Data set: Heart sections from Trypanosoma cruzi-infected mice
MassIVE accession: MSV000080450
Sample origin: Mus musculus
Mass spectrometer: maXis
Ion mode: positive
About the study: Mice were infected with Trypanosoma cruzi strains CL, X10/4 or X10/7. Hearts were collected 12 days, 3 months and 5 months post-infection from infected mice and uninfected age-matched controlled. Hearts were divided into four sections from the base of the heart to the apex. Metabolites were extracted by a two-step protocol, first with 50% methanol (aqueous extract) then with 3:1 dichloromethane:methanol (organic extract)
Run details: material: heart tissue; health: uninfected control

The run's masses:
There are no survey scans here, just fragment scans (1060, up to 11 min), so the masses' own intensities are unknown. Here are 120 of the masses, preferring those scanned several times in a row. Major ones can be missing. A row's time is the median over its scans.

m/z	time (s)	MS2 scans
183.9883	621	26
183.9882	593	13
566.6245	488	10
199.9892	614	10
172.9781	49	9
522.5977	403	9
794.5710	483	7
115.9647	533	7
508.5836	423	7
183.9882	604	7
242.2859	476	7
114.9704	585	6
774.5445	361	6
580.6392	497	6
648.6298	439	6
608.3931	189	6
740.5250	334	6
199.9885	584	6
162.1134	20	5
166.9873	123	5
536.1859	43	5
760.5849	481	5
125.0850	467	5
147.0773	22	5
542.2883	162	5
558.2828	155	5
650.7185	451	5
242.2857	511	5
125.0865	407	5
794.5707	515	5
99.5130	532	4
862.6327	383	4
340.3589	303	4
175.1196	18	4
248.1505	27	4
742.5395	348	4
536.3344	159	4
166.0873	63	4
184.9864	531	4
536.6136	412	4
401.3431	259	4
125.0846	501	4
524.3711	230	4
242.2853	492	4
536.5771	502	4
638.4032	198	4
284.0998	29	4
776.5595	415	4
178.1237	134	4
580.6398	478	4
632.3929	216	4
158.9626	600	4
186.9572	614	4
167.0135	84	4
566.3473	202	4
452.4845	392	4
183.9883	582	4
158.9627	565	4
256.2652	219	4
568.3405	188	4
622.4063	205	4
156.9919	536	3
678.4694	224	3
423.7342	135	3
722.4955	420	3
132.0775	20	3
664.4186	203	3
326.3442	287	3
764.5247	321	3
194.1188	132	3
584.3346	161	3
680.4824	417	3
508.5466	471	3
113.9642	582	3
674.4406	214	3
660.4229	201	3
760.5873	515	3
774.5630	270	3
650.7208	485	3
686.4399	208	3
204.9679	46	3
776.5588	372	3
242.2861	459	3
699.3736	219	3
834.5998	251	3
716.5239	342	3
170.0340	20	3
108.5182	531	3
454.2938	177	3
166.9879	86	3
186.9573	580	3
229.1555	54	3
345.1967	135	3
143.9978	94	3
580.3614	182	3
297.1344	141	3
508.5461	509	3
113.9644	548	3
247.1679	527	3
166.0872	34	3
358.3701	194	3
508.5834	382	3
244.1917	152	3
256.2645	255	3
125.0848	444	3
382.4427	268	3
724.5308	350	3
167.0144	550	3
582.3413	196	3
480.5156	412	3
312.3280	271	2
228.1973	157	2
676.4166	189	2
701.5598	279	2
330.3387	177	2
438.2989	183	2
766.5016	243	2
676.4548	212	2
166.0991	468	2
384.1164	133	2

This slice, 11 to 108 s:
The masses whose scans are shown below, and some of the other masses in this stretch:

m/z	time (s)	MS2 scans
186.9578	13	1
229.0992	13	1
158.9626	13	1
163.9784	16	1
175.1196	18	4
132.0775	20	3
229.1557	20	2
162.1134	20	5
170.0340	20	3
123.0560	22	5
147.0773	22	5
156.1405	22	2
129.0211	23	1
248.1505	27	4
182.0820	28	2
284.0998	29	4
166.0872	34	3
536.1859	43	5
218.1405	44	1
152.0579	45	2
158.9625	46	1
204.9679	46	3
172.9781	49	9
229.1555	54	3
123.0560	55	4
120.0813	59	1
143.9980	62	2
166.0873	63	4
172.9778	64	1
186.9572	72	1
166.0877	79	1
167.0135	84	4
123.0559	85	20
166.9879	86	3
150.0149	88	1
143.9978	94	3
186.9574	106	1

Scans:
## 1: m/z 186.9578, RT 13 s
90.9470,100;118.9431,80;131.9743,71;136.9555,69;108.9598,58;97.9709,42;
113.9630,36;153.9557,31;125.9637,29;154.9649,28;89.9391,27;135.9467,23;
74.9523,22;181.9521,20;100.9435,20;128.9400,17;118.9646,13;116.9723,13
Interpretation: Reads as inorganic or metal-containing ion. Estimated probability 0.80.

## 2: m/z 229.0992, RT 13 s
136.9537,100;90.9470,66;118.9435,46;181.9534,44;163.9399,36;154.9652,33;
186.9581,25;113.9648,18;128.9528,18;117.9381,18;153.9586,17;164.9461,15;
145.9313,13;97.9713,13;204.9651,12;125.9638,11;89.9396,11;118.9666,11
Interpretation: Reads as inorganic or metal-containing ion. This scan alone may not settle the call. Estimated probability 0.78.

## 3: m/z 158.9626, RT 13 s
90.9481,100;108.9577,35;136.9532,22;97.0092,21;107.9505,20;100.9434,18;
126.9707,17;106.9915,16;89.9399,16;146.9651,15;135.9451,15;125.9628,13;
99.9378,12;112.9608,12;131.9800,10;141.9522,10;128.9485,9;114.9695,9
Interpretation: Reads as salt cluster ion. Estimated probability 0.80.

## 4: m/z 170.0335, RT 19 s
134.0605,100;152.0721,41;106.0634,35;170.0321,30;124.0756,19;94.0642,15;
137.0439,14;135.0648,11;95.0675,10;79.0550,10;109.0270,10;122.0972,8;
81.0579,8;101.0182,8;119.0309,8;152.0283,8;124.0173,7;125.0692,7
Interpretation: Ion formula C4H9KN3O2+; adduct and structure open. Another ion of the same compound would help confirm this. Some main peaks are unassigned, so the spectrum may be mixed.

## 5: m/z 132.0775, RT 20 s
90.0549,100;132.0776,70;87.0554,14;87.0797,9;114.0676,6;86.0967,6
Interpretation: Losses from the precursor: CH3NO to 87.0554. Assigned ions: 114.0676 C4H8N3O+, 90.0549 C3H8NO2+, 87.0554 C3H7N2O+. Likely Creatine, CN(CC(=O)O)C(=N)N (C4H9N3O2, [M+H]+). Estimated probability 0.86.
Ranked candidates for C4H9N3O2 [M+H]+: 0.86 Creatine, CN(CC(=O)O)C(=N)N; 0.14 not listed

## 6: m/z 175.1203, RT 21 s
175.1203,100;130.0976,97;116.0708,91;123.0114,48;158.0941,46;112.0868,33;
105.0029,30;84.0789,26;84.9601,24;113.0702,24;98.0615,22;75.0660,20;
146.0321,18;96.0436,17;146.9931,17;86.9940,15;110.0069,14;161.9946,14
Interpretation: Losses from the precursor: NH3 to 158.0941, CH3NO to 130.0976. Peaks explained: 158.0941 C6H12N3O2+, 130.0976 C5H12N3O+, 116.0708 C5H10NO2+, 112.0868 C5H10N3+. [M+H]+ of C6H14N4O2; best candidate, uncertain: Arginine, NC(N)=NCCCC(N)C(=O)O. Estimated probability 0.58. Likely class: Carboxylic acids and derivatives.
Ranked candidates for C6H14N4O2 [M+H]+: 0.58 Arginine, NC(N)=NCCCC(N)C(=O)O; 0.42 not listed

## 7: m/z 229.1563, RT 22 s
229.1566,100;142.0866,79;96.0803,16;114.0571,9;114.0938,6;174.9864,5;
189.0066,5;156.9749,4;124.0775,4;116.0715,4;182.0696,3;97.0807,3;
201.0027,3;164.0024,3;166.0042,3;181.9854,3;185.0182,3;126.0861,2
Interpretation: Ion formula probably C11H21N2O3+. This scan alone may not settle the call. Estimated probability 0.71.

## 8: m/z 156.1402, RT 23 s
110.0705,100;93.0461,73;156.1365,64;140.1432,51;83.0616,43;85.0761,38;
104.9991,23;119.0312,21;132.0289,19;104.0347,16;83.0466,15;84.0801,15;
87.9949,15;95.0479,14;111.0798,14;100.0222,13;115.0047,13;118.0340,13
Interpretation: No formula scored well. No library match.

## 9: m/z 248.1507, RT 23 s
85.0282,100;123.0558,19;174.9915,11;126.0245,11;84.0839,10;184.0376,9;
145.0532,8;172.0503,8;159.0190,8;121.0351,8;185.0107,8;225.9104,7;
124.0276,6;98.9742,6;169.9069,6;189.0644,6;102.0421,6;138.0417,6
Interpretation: Ion formula probably C11H22NO5+. This scan alone may not settle the call. Estimated probability 0.81.

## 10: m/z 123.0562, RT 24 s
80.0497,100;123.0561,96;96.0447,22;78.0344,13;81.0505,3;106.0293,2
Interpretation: Losses from the precursor: HCN to 96.0447, HNCO to 80.0497, CH3NO to 78.0344. Ion formula C6H7N2O+; adduct and structure open. Estimated probability 0.91. Likely class: Pyridines and derivatives. This scan alone may not settle the call.

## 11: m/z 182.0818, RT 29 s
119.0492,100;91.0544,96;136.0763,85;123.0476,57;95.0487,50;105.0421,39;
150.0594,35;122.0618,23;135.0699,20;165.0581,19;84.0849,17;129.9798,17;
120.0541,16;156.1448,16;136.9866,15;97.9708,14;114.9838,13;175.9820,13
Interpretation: Fragment formulas: 136.0763 C8H10NO+, 122.0618 C7H8NO+, 119.0492 C8H7O+, 95.0487 C6H7O+, 91.0544 C7H7+. Ion formula C9H12NO3+; adduct and structure open. Estimated probability 1.00.

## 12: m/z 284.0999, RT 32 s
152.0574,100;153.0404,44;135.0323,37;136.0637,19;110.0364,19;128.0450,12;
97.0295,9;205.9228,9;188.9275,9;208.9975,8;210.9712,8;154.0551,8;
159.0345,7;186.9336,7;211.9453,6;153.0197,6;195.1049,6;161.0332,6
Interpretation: Losses from the precursor: C5H8O4 to 152.0574. Fragments: 153.0404 C5H5N4O2+, 153.0197 C7H5O4+, 128.0450 C4H6N3O2+, 97.0295 C5H5O2+. Tentatively Guanosine, Nc1nc2c(ncn2C2OC(CO)C(O)C2O)c(=O)[nH]1 or a related isomer (C10H13N5O5, [M+H]+). Estimated probability 0.56.
Ranked candidates for C10H13N5O5 [M+H]+: 0.26 Guanosine, Nc1nc2c(ncn2C2OC(CO)C(O)C2O)c(=O)[nH]1; 0.04 7-beta-Ribofuranosylguanine, Nc1nc2ncn(C3OC(CO)C(O)C3O)c2c(=O)[nH]1; 0.03 Nc1nc2c(ncn2C2(O)C(O)COC2CO)c(=O)[nH]1; 0.67 not listed

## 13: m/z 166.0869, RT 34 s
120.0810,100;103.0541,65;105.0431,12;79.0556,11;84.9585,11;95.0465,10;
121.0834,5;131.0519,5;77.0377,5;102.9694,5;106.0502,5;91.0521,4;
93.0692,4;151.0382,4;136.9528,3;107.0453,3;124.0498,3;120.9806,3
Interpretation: Losses from the precursor: CH2O2 to 120.0810. Likely Phenylalanine, NC(Cc1ccccc1)C(=O)O (C9H11NO2, [M+H]+). Estimated probability 0.85. Likely class: Carboxylic acids and derivatives. This scan alone may not settle the call.
Ranked candidates for C9H11NO2 [M+H]+: 0.85 Phenylalanine, NC(Cc1ccccc1)C(=O)O; 0.15 not listed

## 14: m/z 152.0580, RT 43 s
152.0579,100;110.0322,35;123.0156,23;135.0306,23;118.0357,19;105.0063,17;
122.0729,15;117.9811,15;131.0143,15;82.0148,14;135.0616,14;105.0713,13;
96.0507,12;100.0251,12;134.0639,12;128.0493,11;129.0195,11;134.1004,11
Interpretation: Losses from the precursor: NH3 to 135.0306. Ion formula C5H6N5O+; adduct and structure open. This scan alone may not settle the call. Some main peaks are unassigned, so the spectrum may be mixed.

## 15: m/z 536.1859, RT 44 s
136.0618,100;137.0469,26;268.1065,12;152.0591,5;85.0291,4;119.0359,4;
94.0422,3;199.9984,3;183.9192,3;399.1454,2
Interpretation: Formula candidates: C17H35N3O14P+ 0.09. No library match.

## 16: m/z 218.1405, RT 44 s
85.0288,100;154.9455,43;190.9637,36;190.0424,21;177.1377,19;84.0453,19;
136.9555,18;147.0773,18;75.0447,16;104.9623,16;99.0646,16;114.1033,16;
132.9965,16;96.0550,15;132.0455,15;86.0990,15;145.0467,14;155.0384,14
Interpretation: Losses from the precursor: C5H8O4 to 86.0990. Peaks explained: 85.0288 C4H5O2+, 84.0453 C4H6NO+, 75.0447 C3H7O2+. Ion formula probably C10H20NO4+. Some main peaks are unassigned, so the spectrum may be mixed.

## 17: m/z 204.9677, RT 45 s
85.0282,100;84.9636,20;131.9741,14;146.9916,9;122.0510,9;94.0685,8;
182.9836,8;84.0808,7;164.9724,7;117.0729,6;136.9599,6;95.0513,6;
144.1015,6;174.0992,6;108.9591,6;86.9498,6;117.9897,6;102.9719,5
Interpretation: No formula scored well. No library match.

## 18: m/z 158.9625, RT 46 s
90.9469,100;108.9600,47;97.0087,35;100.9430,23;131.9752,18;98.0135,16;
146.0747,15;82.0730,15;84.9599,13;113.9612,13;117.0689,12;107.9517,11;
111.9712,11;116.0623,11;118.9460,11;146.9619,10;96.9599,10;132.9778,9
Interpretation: Reads as salt cluster ion. This scan alone may not settle the call. Estimated probability 0.78.

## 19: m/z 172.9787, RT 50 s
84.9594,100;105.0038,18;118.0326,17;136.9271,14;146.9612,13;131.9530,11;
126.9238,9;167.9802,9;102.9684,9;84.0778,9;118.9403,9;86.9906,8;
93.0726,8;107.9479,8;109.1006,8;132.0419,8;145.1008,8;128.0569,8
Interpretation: Reads as inorganic or metal-containing ion. This scan alone may not settle the call. Estimated probability 0.77.

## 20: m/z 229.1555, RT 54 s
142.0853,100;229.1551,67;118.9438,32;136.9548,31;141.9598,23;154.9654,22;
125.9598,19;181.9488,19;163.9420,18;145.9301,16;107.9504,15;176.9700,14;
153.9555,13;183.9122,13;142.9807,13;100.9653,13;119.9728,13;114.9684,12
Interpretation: Ion formula C11H21N2O3+; adduct and structure open. This scan alone may not settle the call. Some main peaks are unassigned, so the spectrum may be mixed.

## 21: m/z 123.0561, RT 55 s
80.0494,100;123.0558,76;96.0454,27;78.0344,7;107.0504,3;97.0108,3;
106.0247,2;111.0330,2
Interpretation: Losses from the precursor: HCN to 96.0454, HNCO to 80.0494. Likely Nicotinamide, NC(=O)c1cccnc1 (C6H6N2O, [M+H]+). Estimated probability 0.77. Likely class: Pyridines and derivatives. This scan alone may not settle the call.
Ranked candidates for C6H6N2O [M+H]+: 0.77 Nicotinamide, NC(=O)c1cccnc1; 0.23 not listed

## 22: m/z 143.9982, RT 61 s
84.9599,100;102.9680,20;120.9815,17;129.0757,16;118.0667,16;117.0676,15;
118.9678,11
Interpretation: Reads as inorganic or metal-containing ion. Estimated probability 0.80.

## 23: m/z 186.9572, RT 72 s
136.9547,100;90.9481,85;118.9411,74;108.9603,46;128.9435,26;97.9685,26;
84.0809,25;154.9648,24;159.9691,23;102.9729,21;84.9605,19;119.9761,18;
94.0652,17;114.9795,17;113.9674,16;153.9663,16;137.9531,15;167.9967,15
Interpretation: Reads as inorganic or metal-containing ion. This scan alone may not settle the call. Estimated probability 0.78.

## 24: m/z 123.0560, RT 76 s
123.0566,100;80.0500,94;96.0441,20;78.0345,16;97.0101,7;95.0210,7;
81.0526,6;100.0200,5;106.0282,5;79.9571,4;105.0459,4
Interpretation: Losses from the precursor: HCN to 96.0441, HNCO to 80.0500, CH3NO to 78.0345. Likely Nicotinamide, NC(=O)c1cccnc1 (C6H6N2O, [M+H]+). Estimated probability 0.89. Likely class: Pyridines and derivatives.
Ranked candidates for C6H6N2O [M+H]+: 0.89 Nicotinamide, NC(=O)c1cccnc1; 0.11 not listed

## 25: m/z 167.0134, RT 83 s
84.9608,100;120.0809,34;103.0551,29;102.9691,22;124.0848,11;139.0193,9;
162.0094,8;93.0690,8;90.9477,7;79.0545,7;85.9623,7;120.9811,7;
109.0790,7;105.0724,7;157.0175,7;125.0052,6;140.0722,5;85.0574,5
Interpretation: Reads as inorganic or metal-containing ion. Estimated probability 0.80.

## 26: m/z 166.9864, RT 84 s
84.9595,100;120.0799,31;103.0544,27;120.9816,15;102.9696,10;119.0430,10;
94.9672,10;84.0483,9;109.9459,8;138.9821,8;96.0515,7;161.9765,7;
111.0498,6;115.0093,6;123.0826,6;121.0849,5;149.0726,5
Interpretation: Reads as inorganic or metal-containing ion. This scan alone may not settle the call. Estimated probability 0.71.

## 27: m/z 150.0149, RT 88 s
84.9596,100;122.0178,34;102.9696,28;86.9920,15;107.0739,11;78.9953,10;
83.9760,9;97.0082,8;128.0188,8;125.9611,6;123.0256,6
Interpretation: Reads as inorganic or metal-containing ion. Estimated probability 0.80.

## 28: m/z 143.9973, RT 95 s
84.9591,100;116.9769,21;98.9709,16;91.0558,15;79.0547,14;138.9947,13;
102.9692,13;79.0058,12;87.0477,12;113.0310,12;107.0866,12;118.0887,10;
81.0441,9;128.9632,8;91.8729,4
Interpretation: Reads as inorganic or metal-containing ion. This scan alone may not settle the call. Estimated probability 0.78.

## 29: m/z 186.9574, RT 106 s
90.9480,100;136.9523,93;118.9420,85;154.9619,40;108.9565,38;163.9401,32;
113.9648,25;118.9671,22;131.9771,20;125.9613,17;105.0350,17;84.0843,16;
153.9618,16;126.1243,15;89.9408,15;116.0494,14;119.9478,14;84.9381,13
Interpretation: Reads as inorganic or metal-containing ion. Estimated probability 0.80.

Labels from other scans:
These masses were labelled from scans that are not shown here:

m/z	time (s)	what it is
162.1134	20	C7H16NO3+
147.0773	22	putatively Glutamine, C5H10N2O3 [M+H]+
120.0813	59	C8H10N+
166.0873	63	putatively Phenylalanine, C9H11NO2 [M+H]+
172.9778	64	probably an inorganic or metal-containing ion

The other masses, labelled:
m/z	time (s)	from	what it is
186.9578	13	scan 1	probably an inorganic or metal-containing ion
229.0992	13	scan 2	probably an inorganic or metal-containing ion
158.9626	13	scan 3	probably a salt cluster ion
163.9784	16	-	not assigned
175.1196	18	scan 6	tentatively Arginine, C6H14N4O2 [M+H]+
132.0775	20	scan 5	likely Creatine, C4H9N3O2 [M+H]+
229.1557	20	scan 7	tentatively C11H21N2O3+
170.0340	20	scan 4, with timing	probably [M+K]+ of the molecule that gives 132.0775 (likely Creatine)
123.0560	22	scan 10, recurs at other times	probably C6H7N2O+ (perhaps background, or a peak's tail)
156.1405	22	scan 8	not assigned
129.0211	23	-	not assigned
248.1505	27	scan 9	tentatively C11H22NO5+
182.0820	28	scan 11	C9H12NO3+
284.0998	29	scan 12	tentatively Guanosine or an isomer, C10H13N5O5 [M+H]+
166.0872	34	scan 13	likely Phenylalanine, C9H11NO2 [M+H]+
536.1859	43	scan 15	not assigned
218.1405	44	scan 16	tentatively C10H20NO4+ (the spectrum may be mixed)
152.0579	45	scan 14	probably C5H6N5O+ (the spectrum may be mixed)
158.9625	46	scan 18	probably a salt cluster ion
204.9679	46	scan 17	not assigned
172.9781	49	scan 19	probably an inorganic or metal-containing ion
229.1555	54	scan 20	probably C11H21N2O3+ (the spectrum may be mixed)
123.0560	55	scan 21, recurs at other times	likely Nicotinamide, C6H6N2O [M+H]+ (perhaps background, or a peak's tail)
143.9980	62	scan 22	probably an inorganic or metal-containing ion
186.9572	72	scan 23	probably an inorganic or metal-containing ion
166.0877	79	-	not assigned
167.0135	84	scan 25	probably an inorganic or metal-containing ion
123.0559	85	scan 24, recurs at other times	likely Nicotinamide, C6H6N2O [M+H]+ (perhaps background, or a peak's tail)
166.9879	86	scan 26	probably an inorganic or metal-containing ion
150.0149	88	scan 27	probably an inorganic or metal-containing ion
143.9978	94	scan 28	probably an inorganic or metal-containing ion
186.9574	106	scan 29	probably an inorganic or metal-containing ion

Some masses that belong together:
- At 20 s, 2 masses probably come from one molecule, likely Creatine (C4H9N3O2): 132.0775 [M+H]+ and 170.0340 [M+K]+.